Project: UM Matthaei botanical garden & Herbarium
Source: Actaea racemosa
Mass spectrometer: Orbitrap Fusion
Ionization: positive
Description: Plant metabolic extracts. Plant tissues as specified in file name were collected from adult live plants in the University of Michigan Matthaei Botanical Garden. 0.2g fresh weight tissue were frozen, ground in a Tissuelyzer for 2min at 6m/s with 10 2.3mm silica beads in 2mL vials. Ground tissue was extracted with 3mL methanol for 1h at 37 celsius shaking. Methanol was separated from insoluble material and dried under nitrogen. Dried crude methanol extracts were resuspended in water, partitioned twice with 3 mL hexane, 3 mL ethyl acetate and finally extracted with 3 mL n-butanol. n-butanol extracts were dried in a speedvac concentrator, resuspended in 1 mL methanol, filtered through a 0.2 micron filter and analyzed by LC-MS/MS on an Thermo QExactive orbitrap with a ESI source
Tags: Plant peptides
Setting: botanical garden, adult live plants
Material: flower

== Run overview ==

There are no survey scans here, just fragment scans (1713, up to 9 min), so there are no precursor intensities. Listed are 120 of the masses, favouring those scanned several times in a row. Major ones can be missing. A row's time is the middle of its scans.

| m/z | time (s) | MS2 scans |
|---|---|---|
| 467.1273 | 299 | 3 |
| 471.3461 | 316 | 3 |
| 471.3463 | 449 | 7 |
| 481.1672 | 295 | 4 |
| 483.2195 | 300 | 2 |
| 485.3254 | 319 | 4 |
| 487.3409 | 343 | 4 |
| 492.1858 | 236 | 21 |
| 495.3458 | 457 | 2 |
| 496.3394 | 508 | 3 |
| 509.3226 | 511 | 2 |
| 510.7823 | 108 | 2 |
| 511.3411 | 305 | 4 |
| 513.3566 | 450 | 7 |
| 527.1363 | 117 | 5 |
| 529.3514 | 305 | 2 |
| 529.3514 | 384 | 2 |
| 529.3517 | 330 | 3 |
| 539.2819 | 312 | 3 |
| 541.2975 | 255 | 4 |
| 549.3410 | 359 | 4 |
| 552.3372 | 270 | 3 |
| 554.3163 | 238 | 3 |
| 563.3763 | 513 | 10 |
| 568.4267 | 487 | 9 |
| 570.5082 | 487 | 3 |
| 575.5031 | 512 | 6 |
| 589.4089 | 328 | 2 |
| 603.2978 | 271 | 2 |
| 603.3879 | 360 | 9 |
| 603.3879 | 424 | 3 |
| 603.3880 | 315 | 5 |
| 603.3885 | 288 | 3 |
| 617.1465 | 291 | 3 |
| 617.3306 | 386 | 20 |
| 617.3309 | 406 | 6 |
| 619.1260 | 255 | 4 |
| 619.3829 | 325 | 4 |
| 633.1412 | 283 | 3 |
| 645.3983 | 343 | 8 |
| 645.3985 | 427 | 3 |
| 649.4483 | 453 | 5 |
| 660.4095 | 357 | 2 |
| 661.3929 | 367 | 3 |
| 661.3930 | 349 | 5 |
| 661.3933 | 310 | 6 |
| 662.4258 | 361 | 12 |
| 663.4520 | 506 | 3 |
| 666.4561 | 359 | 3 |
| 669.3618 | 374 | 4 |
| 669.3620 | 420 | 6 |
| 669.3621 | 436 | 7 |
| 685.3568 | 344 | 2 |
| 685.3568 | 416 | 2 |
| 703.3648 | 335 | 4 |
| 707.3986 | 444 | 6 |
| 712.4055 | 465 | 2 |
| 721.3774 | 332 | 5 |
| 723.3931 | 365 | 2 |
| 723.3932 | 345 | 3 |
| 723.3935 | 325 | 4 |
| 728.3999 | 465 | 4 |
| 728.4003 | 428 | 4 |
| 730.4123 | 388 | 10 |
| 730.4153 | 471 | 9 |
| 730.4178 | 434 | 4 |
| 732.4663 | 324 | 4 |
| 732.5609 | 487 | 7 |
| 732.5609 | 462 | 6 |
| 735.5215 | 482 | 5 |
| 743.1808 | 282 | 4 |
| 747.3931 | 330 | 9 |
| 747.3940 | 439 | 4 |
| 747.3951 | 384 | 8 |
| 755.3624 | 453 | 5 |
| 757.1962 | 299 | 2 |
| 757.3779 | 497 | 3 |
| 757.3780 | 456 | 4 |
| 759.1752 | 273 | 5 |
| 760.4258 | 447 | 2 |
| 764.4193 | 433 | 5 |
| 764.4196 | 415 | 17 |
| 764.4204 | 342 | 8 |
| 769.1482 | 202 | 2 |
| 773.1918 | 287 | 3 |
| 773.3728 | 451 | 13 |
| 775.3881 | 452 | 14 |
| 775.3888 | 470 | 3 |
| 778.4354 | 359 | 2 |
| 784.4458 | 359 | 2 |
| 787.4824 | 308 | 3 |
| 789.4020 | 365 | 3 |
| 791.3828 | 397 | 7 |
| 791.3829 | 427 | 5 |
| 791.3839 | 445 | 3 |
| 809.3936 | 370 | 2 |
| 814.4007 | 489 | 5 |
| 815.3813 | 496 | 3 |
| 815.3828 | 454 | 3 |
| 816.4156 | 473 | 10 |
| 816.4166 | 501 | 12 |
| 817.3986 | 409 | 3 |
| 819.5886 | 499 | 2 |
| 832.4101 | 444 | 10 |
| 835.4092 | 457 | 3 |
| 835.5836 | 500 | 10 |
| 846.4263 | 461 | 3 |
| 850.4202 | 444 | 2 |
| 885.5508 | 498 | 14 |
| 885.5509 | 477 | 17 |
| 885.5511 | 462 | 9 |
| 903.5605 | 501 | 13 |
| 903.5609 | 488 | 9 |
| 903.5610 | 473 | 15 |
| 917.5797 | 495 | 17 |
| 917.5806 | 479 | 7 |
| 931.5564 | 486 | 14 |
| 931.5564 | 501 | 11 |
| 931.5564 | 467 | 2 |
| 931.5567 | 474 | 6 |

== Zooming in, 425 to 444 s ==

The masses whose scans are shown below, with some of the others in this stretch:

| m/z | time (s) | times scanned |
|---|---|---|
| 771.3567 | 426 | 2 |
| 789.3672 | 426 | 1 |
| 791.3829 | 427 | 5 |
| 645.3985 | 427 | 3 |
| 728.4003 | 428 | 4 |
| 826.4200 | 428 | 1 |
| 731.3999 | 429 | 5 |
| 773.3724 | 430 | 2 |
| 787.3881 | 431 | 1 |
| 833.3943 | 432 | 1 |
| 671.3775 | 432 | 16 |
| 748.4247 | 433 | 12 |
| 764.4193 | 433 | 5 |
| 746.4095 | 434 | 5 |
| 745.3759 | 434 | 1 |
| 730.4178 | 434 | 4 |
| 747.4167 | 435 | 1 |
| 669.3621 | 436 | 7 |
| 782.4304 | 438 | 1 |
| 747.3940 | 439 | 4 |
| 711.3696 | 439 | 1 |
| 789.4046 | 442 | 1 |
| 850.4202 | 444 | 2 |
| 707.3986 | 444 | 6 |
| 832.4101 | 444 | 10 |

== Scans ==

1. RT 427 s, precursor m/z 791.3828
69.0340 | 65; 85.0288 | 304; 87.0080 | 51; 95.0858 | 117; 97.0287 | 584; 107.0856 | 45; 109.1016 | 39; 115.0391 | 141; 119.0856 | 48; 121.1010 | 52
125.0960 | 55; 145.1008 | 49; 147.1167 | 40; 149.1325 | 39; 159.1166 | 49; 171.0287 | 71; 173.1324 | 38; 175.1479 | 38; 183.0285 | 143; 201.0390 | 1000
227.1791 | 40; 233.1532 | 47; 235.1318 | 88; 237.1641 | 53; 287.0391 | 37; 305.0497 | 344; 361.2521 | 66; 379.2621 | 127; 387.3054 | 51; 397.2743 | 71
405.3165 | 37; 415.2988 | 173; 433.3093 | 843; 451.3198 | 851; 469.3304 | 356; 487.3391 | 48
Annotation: Fragments with one fitting formula: 115.0391 C5H7O3+, 97.0287 C5H5O2+, 95.0858 C7H11+, 87.0080 C3H3O3+, 85.0288 C4H5O2+, 69.0340 C4H5O+.

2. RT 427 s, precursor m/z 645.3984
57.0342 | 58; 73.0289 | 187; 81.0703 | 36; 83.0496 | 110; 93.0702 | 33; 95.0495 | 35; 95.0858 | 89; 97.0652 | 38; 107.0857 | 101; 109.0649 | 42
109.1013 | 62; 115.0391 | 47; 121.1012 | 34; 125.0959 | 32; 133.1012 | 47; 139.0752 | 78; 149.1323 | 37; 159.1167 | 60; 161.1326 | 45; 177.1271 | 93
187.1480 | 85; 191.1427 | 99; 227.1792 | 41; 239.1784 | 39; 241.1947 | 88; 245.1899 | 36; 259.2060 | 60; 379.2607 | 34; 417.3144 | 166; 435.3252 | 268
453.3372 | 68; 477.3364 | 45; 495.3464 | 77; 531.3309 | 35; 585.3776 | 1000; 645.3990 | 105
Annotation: Ranked ion formulas (unconfirmed): C37H57O9+, score 0.54. If right, neutral C37H56O9, [M+H]+. If C37H57O9+: assigned product ions: 585.3776 C35H53O7+, 495.3464 C32H47O4+, 477.3364 C32H45O3+, 453.3372 C30H45O3+, 435.3252 C30H43O2+, 417.3144 C30H41O+, 259.2060 C18H27O+, 241.1947 C18H25+, 227.1792 C17H23+, 191.1427 C13H19O+, 177.1271 C12H17O+, 161.1326 C12H17+, 139.0752 C8H11O2+, 133.1012 C10H13+, 115.0391 C5H7O3+, 109.1013 C8H13+, 109.0649 C7H9O+, 107.0857 C8H11+, 95.0858 C7H11+, 83.0496 C5H7O+, 73.0289 C3H5O2+, 57.0342 C3H5O+. Precursor loses C2H4O2 to 585.3776.

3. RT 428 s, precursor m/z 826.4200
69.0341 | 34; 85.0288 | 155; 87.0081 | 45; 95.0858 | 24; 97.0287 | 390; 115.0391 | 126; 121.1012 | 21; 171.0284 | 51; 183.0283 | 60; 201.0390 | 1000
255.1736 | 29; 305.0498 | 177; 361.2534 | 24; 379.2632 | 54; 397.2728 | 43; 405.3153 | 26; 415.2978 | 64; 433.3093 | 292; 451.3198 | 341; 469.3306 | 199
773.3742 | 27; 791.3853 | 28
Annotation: Fragments with one fitting formula: 115.0391 C5H7O3+, 97.0287 C5H5O2+, 85.0288 C4H5O2+.

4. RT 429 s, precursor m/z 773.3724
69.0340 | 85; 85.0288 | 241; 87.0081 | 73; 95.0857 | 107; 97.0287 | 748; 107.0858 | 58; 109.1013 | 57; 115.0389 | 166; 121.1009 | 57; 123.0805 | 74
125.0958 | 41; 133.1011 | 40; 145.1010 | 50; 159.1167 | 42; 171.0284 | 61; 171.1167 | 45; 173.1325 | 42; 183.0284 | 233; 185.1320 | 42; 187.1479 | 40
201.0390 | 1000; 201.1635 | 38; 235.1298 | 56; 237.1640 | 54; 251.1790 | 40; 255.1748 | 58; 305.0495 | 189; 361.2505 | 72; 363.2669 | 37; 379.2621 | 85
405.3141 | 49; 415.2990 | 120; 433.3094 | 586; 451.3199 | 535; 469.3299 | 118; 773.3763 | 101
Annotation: Ion formula probably C39H58NaO14+. Another ion of the same compound would help confirm this. Estimated probability 0.73.
Peaks: 69.0340 C4H5O+ | 85.0288 C4H5O2+ | 87.0081 C3H3O3+ | 95.0857 C7H11+ | 97.0287 C5H5O2+ | 107.0858 C8H11+ | 109.1013 C8H13+ | 115.0389 C5H7O3+ | 123.0805 C8H11O+ | 125.0958 C8H13O+ | 145.1010 C11H13+ | 171.0284 C7H7O5+ | 171.1167 C13H15+ | 173.1325 C13H17+ | 183.0284 C8H7O5+ | 185.1320 C14H17+ | 235.1298 C12H20NaO3+ | 237.1640 C18H21+ | 255.1748 C18H23O+ | 361.2505 C24H34NaO+ | 773.3763 C39H58NaO14+ precursor

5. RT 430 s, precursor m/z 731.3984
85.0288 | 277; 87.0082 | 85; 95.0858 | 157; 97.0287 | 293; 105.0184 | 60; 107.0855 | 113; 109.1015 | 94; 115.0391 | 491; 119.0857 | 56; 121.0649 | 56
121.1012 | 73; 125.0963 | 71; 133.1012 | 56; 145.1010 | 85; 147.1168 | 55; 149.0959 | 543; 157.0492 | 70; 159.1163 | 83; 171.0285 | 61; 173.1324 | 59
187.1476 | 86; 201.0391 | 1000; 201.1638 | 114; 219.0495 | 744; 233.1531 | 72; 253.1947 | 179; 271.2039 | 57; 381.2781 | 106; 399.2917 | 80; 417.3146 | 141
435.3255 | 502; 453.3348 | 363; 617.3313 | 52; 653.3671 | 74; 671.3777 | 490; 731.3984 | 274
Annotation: Ion formula probably C40H59O12+. Estimated probability 0.75.
Peaks: 85.0288 C4H5O2+ | 87.0082 C3H3O3+ | 95.0858 C7H11+ | 97.0287 C5H5O2+ | 105.0184 C3H5O4+ | 107.0855 C8H11+ | 109.1015 C8H13+ | 115.0391 C5H7O3+ | 119.0857 C9H11+ | 121.0649 C8H9O+ | 125.0963 C8H13O+ | 133.1012 C10H13+ | 145.1010 C11H13+ | 147.1168 C11H15+ | 149.0959 C10H13O+ | 157.0492 C7H9O4+ | 171.0285 C7H7O5+ | 173.1324 C13H17+ | 201.1638 C15H21+ | 219.0495 C8H11O7+ | 233.1531 C15H21O2+ | 253.1947 C19H25+ | 381.2781 C26H37O2+ | 399.2917 C26H39O3+ | 417.3146 C30H41O+ | 435.3255 C30H43O2+ | 453.3348 C30H45O3+ | 617.3313 C34H49O10+ | 653.3671 C38H53O9+ (C2H6O3 lost) | 671.3777 C38H55O10+ (C2H4O2 lost) | 731.3984 C40H59O12+ precursor

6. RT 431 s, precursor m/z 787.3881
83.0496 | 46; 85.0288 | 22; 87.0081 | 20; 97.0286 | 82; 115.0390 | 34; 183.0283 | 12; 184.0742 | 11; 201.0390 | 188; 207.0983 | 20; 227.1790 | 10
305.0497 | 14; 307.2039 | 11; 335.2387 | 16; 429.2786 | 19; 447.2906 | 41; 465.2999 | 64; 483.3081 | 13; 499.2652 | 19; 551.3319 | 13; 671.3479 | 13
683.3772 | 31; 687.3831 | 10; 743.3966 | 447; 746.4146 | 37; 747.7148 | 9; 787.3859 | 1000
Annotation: Ion formula probably C40H60NaO14+. Estimated probability 0.71.
Peaks: 83.0496 C5H7O+ | 85.0288 C4H5O2+ | 87.0081 C3H3O3+ | 97.0286 C5H5O2+ | 115.0390 C5H7O3+ | 207.0983 C10H16NaO3+ | 447.2906 C30H39O3+ | 499.2652 C27H40NaO7+ | 743.3966 C39H60NaO12+ (CO2 lost) | 787.3859 C40H60NaO14+ precursor

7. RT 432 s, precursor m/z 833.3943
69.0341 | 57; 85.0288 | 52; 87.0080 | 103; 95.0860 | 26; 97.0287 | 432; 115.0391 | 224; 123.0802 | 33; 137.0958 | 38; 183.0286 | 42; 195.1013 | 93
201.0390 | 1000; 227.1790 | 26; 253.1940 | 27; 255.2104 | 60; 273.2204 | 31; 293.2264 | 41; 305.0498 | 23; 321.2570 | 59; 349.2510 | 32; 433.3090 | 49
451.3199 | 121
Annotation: Likely formula C43H60O16 ([M+H]+, ion C43H61O16+). Estimated probability 0.81.
Peaks: 69.0341 C4H5O+ | 85.0288 C4H5O2+ | 87.0080 C3H3O3+ | 97.0287 C5H5O2+ | 115.0391 C5H7O3+ | 183.0286 C8H7O5+ | 195.1013 C11H15O3+ | 255.2104 C19H27+ | 293.2264 C22H29+ | 321.2570 C24H33+ | 433.3090 C30H41O2+ | 451.3199 C30H43O3+

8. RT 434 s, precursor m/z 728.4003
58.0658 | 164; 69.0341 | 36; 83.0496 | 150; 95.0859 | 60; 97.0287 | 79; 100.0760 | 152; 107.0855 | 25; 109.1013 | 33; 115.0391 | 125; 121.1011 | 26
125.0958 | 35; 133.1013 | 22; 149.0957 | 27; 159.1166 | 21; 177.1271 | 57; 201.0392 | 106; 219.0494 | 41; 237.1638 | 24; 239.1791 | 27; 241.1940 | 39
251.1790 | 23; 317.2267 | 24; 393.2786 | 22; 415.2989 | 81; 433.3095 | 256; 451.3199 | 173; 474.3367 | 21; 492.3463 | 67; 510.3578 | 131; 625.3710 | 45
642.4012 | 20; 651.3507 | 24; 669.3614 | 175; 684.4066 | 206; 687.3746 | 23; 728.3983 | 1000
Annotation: Ion formula probably C40H58NO11+. Another ion of the same compound would help confirm this. Estimated probability 0.73.
Peaks: 58.0658 C3H8N+ | 69.0341 C4H5O+ | 83.0496 C5H7O+ | 95.0859 C7H11+ | 97.0287 C5H5O2+ | 100.0760 C5H10NO+ | 107.0855 C8H11+ | 109.1013 C8H13+ | 115.0391 C5H7O3+ | 125.0958 C8H13O+ | 133.1013 C10H13+ | 149.0957 C10H13O+ | 177.1271 C12H17O+ | 219.0494 C8H11O7+ | 237.1638 C18H21+ | 239.1791 C18H23+ | 251.1790 C19H23+ | 317.2267 C24H29+ | 393.2786 C27H37O2+ | 415.2989 C30H39O+ | 433.3095 C30H41O2+ | 451.3199 C30H43O3+ | 474.3367 C32H44NO2+ | 492.3463 C32H46NO3+ | 510.3578 C32H48NO4+ | 625.3710 C37H53O8+ | 642.4012 C37H56NO8+ (C3H2O3 lost) | 651.3507 C38H51O9+ (C2H7NO2 lost) | 669.3614 C38H53O10+ (C2H5NO lost) | 687.3746 C38H55O11+ (C2H3N lost) | 728.3983 C40H58NO11+ precursor

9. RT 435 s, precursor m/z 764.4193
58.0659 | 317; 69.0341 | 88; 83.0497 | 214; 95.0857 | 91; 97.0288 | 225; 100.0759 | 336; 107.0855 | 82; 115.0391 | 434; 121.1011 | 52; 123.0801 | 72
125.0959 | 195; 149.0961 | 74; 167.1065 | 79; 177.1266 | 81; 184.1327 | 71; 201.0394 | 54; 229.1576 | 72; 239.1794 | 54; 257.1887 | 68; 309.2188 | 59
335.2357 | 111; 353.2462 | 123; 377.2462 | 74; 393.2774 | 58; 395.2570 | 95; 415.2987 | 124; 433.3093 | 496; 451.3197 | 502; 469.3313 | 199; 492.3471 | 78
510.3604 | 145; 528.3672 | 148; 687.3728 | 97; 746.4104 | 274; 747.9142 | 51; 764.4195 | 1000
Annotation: Precursor loses H2O to 746.4104. Fragments with one fitting formula: 115.0391 C5H7O3+, 107.0855 C8H11+, 100.0759 C5H10NO+, 97.0288 C5H5O2+, 95.0857 C7H11+, 83.0497 C5H7O+, 69.0341 C4H5O+, 58.0659 C3H8N+.

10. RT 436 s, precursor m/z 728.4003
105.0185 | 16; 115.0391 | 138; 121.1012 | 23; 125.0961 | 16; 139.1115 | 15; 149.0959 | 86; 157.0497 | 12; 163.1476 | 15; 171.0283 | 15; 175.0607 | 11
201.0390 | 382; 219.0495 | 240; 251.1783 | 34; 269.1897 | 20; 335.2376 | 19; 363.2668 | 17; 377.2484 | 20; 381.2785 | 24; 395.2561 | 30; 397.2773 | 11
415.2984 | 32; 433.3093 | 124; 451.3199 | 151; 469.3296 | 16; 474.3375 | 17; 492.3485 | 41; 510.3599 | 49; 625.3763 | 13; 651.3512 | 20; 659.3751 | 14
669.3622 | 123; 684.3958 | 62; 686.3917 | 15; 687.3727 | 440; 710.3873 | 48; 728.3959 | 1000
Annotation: Fragments with one fitting formula: 115.0391 C5H7O3+.

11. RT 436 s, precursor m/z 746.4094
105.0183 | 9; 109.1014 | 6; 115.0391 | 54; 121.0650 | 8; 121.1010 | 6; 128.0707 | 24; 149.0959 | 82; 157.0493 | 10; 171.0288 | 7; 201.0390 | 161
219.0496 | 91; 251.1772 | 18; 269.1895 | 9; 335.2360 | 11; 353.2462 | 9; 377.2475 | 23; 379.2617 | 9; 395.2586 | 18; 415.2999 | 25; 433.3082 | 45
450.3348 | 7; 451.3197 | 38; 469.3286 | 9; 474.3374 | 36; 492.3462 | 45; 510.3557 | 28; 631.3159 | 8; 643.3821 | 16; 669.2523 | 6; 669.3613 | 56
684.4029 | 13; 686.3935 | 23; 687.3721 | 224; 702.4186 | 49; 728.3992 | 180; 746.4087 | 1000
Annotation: Ion formula probably C40H60NO12+. Another ion of the same compound would help confirm this. Estimated probability 0.54.
Peaks: 115.0391 C5H7O3+ | 128.0707 C6H10NO2+ | 149.0959 C10H13O+ | 157.0493 C7H9O4+ | 219.0496 C8H11O7+ | 335.2360 C24H31O+ | 353.2462 C24H33O2+ | 377.2475 C26H33O2+ | 395.2586 C26H35O3+ | 415.2999 C30H39O+ | 451.3197 C30H43O3+ | 474.3374 C32H44NO2+ | 492.3462 C32H46NO3+ | 643.3821 C37H55O9+ | 669.3613 C38H53O10+ (C2H7NO2 lost) | 686.3935 C38H56NO10+ (C2H4O2 lost) | 687.3721 C38H55O11+ (C2H5NO lost) | 702.4186 C39H60NO10+ (CO2 lost) | 728.3992 C40H58NO11+ (H2O lost) | 746.4087 C40H60NO12+ precursor

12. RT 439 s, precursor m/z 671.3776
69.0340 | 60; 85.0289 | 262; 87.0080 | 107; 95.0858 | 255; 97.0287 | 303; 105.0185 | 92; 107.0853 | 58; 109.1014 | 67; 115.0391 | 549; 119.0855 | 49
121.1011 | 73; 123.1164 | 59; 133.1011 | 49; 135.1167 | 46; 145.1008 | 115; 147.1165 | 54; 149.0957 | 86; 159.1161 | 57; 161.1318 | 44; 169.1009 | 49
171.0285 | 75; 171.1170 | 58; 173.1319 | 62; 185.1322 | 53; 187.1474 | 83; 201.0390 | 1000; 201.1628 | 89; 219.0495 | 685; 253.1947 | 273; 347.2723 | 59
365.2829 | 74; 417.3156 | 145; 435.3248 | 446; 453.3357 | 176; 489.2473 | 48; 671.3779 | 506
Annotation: Ion formula probably C38H55O10+. Another ion of the same compound would help confirm this. Estimated probability 0.70.
Peaks: 69.0340 C4H5O+ | 85.0289 C4H5O2+ | 87.0080 C3H3O3+ | 95.0858 C7H11+ | 97.0287 C5H5O2+ | 105.0185 C3H5O4+ | 107.0853 C8H11+ | 109.1014 C8H13+ | 115.0391 C5H7O3+ | 119.0855 C9H11+ | 123.1164 C9H15+ | 133.1011 C10H13+ | 135.1167 C10H15+ | 145.1008 C11H13+ | 147.1165 C11H15+ | 149.0957 C10H13O+ | 161.1318 C12H17+ | 169.1009 C13H13+ | 171.0285 C7H7O5+ | 171.1170 C13H15+ | 173.1319 C13H17+ | 185.1322 C14H17+ | 219.0495 C8H11O7+ | 253.1947 C19H25+ | 347.2723 C26H35+ | 365.2829 C26H37O+ | 417.3156 C30H41O+ | 435.3248 C30H43O2+ | 453.3357 C30H45O3+ | 489.2473 C27H37O8+ | 671.3779 C38H55O10+ precursor

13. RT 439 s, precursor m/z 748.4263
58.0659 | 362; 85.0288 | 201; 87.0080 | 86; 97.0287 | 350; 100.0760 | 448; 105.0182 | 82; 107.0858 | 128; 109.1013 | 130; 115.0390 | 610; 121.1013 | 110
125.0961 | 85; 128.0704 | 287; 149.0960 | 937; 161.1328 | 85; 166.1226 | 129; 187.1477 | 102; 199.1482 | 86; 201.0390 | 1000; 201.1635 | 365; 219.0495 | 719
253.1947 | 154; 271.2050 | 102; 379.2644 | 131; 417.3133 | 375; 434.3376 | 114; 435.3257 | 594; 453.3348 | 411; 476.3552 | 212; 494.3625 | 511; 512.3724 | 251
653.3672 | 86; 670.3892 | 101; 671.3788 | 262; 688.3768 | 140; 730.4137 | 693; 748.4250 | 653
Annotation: Ion formula probably C40H62NO12+. Another ion of the same compound would help confirm this. Estimated probability 0.69.
Peaks: 85.0288 C4H5O2+ | 87.0080 C3H3O3+ | 97.0287 C5H5O2+ | 105.0182 C3H5O4+ | 107.0858 C8H11+ | 109.1013 C8H13+ | 115.0390 C5H7O3+ | 125.0961 C8H13O+ | 149.0960 C10H13O+ | 161.1328 C12H17+ | 166.1226 C10H16NO+ | 199.1482 C15H19+ | 201.1635 C15H21+ | 219.0495 C8H11O7+ | 253.1947 C19H25+ | 271.2050 C19H27O+ | 379.2644 C26H35O2+ | 434.3376 C27H46O4+• | 435.3257 C30H43O2+ | 453.3348 C30H45O3+ | 476.3552 C32H46NO2+ | 494.3625 C32H48NO3+ | 512.3724 C32H50NO4+ | 653.3672 C38H53O9+ | 671.3788 C38H55O10+ (C2H7NO2 lost) | 730.4137 C40H60NO11+ (H2O lost) | 748.4250 C40H62NO12+ precursor

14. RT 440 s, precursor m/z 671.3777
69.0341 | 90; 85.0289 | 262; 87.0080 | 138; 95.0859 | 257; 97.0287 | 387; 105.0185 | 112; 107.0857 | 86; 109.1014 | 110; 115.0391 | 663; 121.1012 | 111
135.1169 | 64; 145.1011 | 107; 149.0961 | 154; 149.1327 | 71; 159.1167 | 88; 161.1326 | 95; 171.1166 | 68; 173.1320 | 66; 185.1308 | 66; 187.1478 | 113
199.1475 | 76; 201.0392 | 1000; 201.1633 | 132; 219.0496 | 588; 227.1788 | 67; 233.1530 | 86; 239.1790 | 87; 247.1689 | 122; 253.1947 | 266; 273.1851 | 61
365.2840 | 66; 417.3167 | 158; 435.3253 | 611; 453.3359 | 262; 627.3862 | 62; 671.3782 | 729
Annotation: Ion formula probably C38H55O10+. Another ion of the same compound would help confirm this. Estimated probability 0.67.
Peaks: 69.0341 C4H5O+ | 85.0289 C4H5O2+ | 87.0080 C3H3O3+ | 95.0859 C7H11+ | 97.0287 C5H5O2+ | 105.0185 C3H5O4+ | 107.0857 C8H11+ | 109.1014 C8H13+ | 115.0391 C5H7O3+ | 135.1169 C10H15+ | 145.1011 C11H13+ | 149.0961 C10H13O+ | 149.1327 C11H17+ | 161.1326 C12H17+ | 171.1166 C13H15+ | 173.1320 C13H17+ | 199.1475 C15H19+ | 201.1633 C15H21+ | 219.0496 C8H11O7+ | 227.1788 C17H23+ | 233.1530 C15H21O2+ | 239.1790 C18H23+ | 247.1689 C16H23O2+ | 253.1947 C19H25+ | 273.1851 C18H25O2+ | 365.2840 C26H37O+ | 417.3167 C30H41O+ | 435.3253 C30H43O2+ | 453.3359 C30H45O3+ | 671.3782 C38H55O10+ precursor

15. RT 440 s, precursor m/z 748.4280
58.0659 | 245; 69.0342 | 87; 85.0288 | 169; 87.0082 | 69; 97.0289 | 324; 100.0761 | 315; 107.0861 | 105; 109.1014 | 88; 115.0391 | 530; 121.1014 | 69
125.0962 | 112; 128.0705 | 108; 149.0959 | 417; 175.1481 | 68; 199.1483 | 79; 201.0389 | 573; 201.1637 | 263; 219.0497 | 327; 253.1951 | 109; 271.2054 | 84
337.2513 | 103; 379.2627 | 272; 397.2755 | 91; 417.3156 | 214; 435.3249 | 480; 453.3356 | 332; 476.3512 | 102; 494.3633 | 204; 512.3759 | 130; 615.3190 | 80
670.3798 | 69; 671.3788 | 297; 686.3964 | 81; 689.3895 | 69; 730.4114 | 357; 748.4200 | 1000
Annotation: Ranked ion formulas (unconfirmed): C40H62NO12+, score 0.49. Precursor loses C6H6 to 670.3798. Fragments with one fitting formula: 125.0962 C8H13O+, 115.0391 C5H7O3+, 109.1014 C8H13+, 107.0861 C8H11+, 100.0761 C5H10NO+, 97.0289 C5H5O2+, 87.0082 C3H3O3+, 85.0288 C4H5O2+, 69.0342 C4H5O+, 58.0659 C3H8N+.

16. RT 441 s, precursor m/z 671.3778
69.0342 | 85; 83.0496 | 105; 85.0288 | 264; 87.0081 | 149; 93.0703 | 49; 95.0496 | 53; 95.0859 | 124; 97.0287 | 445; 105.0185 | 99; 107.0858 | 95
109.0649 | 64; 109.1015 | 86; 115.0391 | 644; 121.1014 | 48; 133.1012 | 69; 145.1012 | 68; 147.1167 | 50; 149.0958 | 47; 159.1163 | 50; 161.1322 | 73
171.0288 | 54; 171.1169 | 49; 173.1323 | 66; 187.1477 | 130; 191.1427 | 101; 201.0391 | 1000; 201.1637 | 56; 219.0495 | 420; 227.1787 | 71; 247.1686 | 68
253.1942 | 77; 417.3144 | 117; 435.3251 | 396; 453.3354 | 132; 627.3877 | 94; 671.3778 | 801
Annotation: Ion formula probably C38H55O10+. Another ion of the same compound would help confirm this. Estimated probability 0.61.
Peaks: 69.0342 C4H5O+ | 83.0496 C5H7O+ | 85.0288 C4H5O2+ | 87.0081 C3H3O3+ | 93.0703 C7H9+ | 95.0496 C6H7O+ | 95.0859 C7H11+ | 97.0287 C5H5O2+ | 105.0185 C3H5O4+ | 107.0858 C8H11+ | 109.0649 C7H9O+ | 109.1015 C8H13+ | 115.0391 C5H7O3+ | 133.1012 C10H13+ | 145.1012 C11H13+ | 147.1167 C11H15+ | 149.0958 C10H13O+ | 161.1322 C12H17+ | 171.0288 C7H7O5+ | 171.1169 C13H15+ | 173.1323 C13H17+ | 191.1427 C13H19O+ | 201.1637 C15H21+ | 219.0495 C8H11O7+ | 227.1787 C17H23+ | 247.1686 C16H23O2+ | 253.1942 C19H25+ | 417.3144 C30H41O+ | 435.3251 C30H43O2+ | 453.3354 C30H45O3+ | 627.3877 C37H55O8+ (CO2 lost) | 671.3778 C38H55O10+ precursor

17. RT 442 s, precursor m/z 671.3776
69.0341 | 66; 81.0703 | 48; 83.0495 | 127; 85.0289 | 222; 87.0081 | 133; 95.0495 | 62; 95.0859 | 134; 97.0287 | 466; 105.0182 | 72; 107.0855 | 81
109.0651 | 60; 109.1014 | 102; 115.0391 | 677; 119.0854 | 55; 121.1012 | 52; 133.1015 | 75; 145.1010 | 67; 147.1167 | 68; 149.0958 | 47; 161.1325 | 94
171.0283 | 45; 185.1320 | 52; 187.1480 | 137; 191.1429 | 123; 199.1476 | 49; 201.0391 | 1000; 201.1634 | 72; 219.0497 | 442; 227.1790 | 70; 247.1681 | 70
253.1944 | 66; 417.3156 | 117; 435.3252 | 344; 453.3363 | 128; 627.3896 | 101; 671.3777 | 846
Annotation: Ion formula probably C38H55O10+. Another ion of the same compound would help confirm this. Estimated probability 0.57.
Peaks: 69.0341 C4H5O+ | 81.0703 C6H9+ | 83.0495 C5H7O+ | 85.0289 C4H5O2+ | 87.0081 C3H3O3+ | 95.0495 C6H7O+ | 95.0859 C7H11+ | 97.0287 C5H5O2+ | 105.0182 C3H5O4+ | 107.0855 C8H11+ | 109.0651 C7H9O+ | 109.1014 C8H13+ | 115.0391 C5H7O3+ | 119.0854 C9H11+ | 133.1015 C10H13+ | 145.1010 C11H13+ | 147.1167 C11H15+ | 149.0958 C10H13O+ | 161.1325 C12H17+ | 171.0283 C7H7O5+ | 185.1320 C14H17+ | 191.1429 C13H19O+ | 199.1476 C15H19+ | 201.1634 C15H21+ | 219.0497 C8H11O7+ | 227.1790 C17H23+ | 253.1944 C19H25+ | 417.3156 C30H41O+ | 435.3252 C30H43O2+ | 453.3363 C30H45O3+ | 627.3896 C37H55O8+ (CO2 lost) | 671.3777 C38H55O10+ precursor

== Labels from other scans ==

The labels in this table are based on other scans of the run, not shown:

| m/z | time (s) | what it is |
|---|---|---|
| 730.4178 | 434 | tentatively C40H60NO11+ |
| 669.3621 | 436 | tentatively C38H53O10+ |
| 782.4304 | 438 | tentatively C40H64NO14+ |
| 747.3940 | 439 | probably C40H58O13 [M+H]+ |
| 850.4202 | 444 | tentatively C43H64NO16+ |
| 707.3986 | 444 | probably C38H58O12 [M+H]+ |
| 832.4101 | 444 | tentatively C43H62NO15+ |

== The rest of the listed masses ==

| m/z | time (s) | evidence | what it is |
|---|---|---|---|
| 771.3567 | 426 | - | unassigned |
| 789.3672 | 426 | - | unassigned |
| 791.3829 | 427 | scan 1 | unassigned |
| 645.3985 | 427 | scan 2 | unassigned |
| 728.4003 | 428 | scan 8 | tentatively C40H58NO11+ |
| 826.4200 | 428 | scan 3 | unassigned |
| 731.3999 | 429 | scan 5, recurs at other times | tentatively C40H59O12+ (perhaps background, or a peak's tail) |
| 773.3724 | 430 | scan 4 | tentatively C39H58NaO14+ |
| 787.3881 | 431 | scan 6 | tentatively C40H60NaO14+ |
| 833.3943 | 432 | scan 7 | probably C43H60O16 [M+H]+ |
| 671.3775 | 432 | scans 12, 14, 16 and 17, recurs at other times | tentatively C38H55O10+ (perhaps background, or a peak's tail) |
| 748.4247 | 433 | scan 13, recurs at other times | tentatively C40H62NO12+ (perhaps background, or a peak's tail) |
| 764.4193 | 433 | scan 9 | unassigned |
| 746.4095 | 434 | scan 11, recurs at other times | tentatively C40H60NO12+ (perhaps background, or a peak's tail) |
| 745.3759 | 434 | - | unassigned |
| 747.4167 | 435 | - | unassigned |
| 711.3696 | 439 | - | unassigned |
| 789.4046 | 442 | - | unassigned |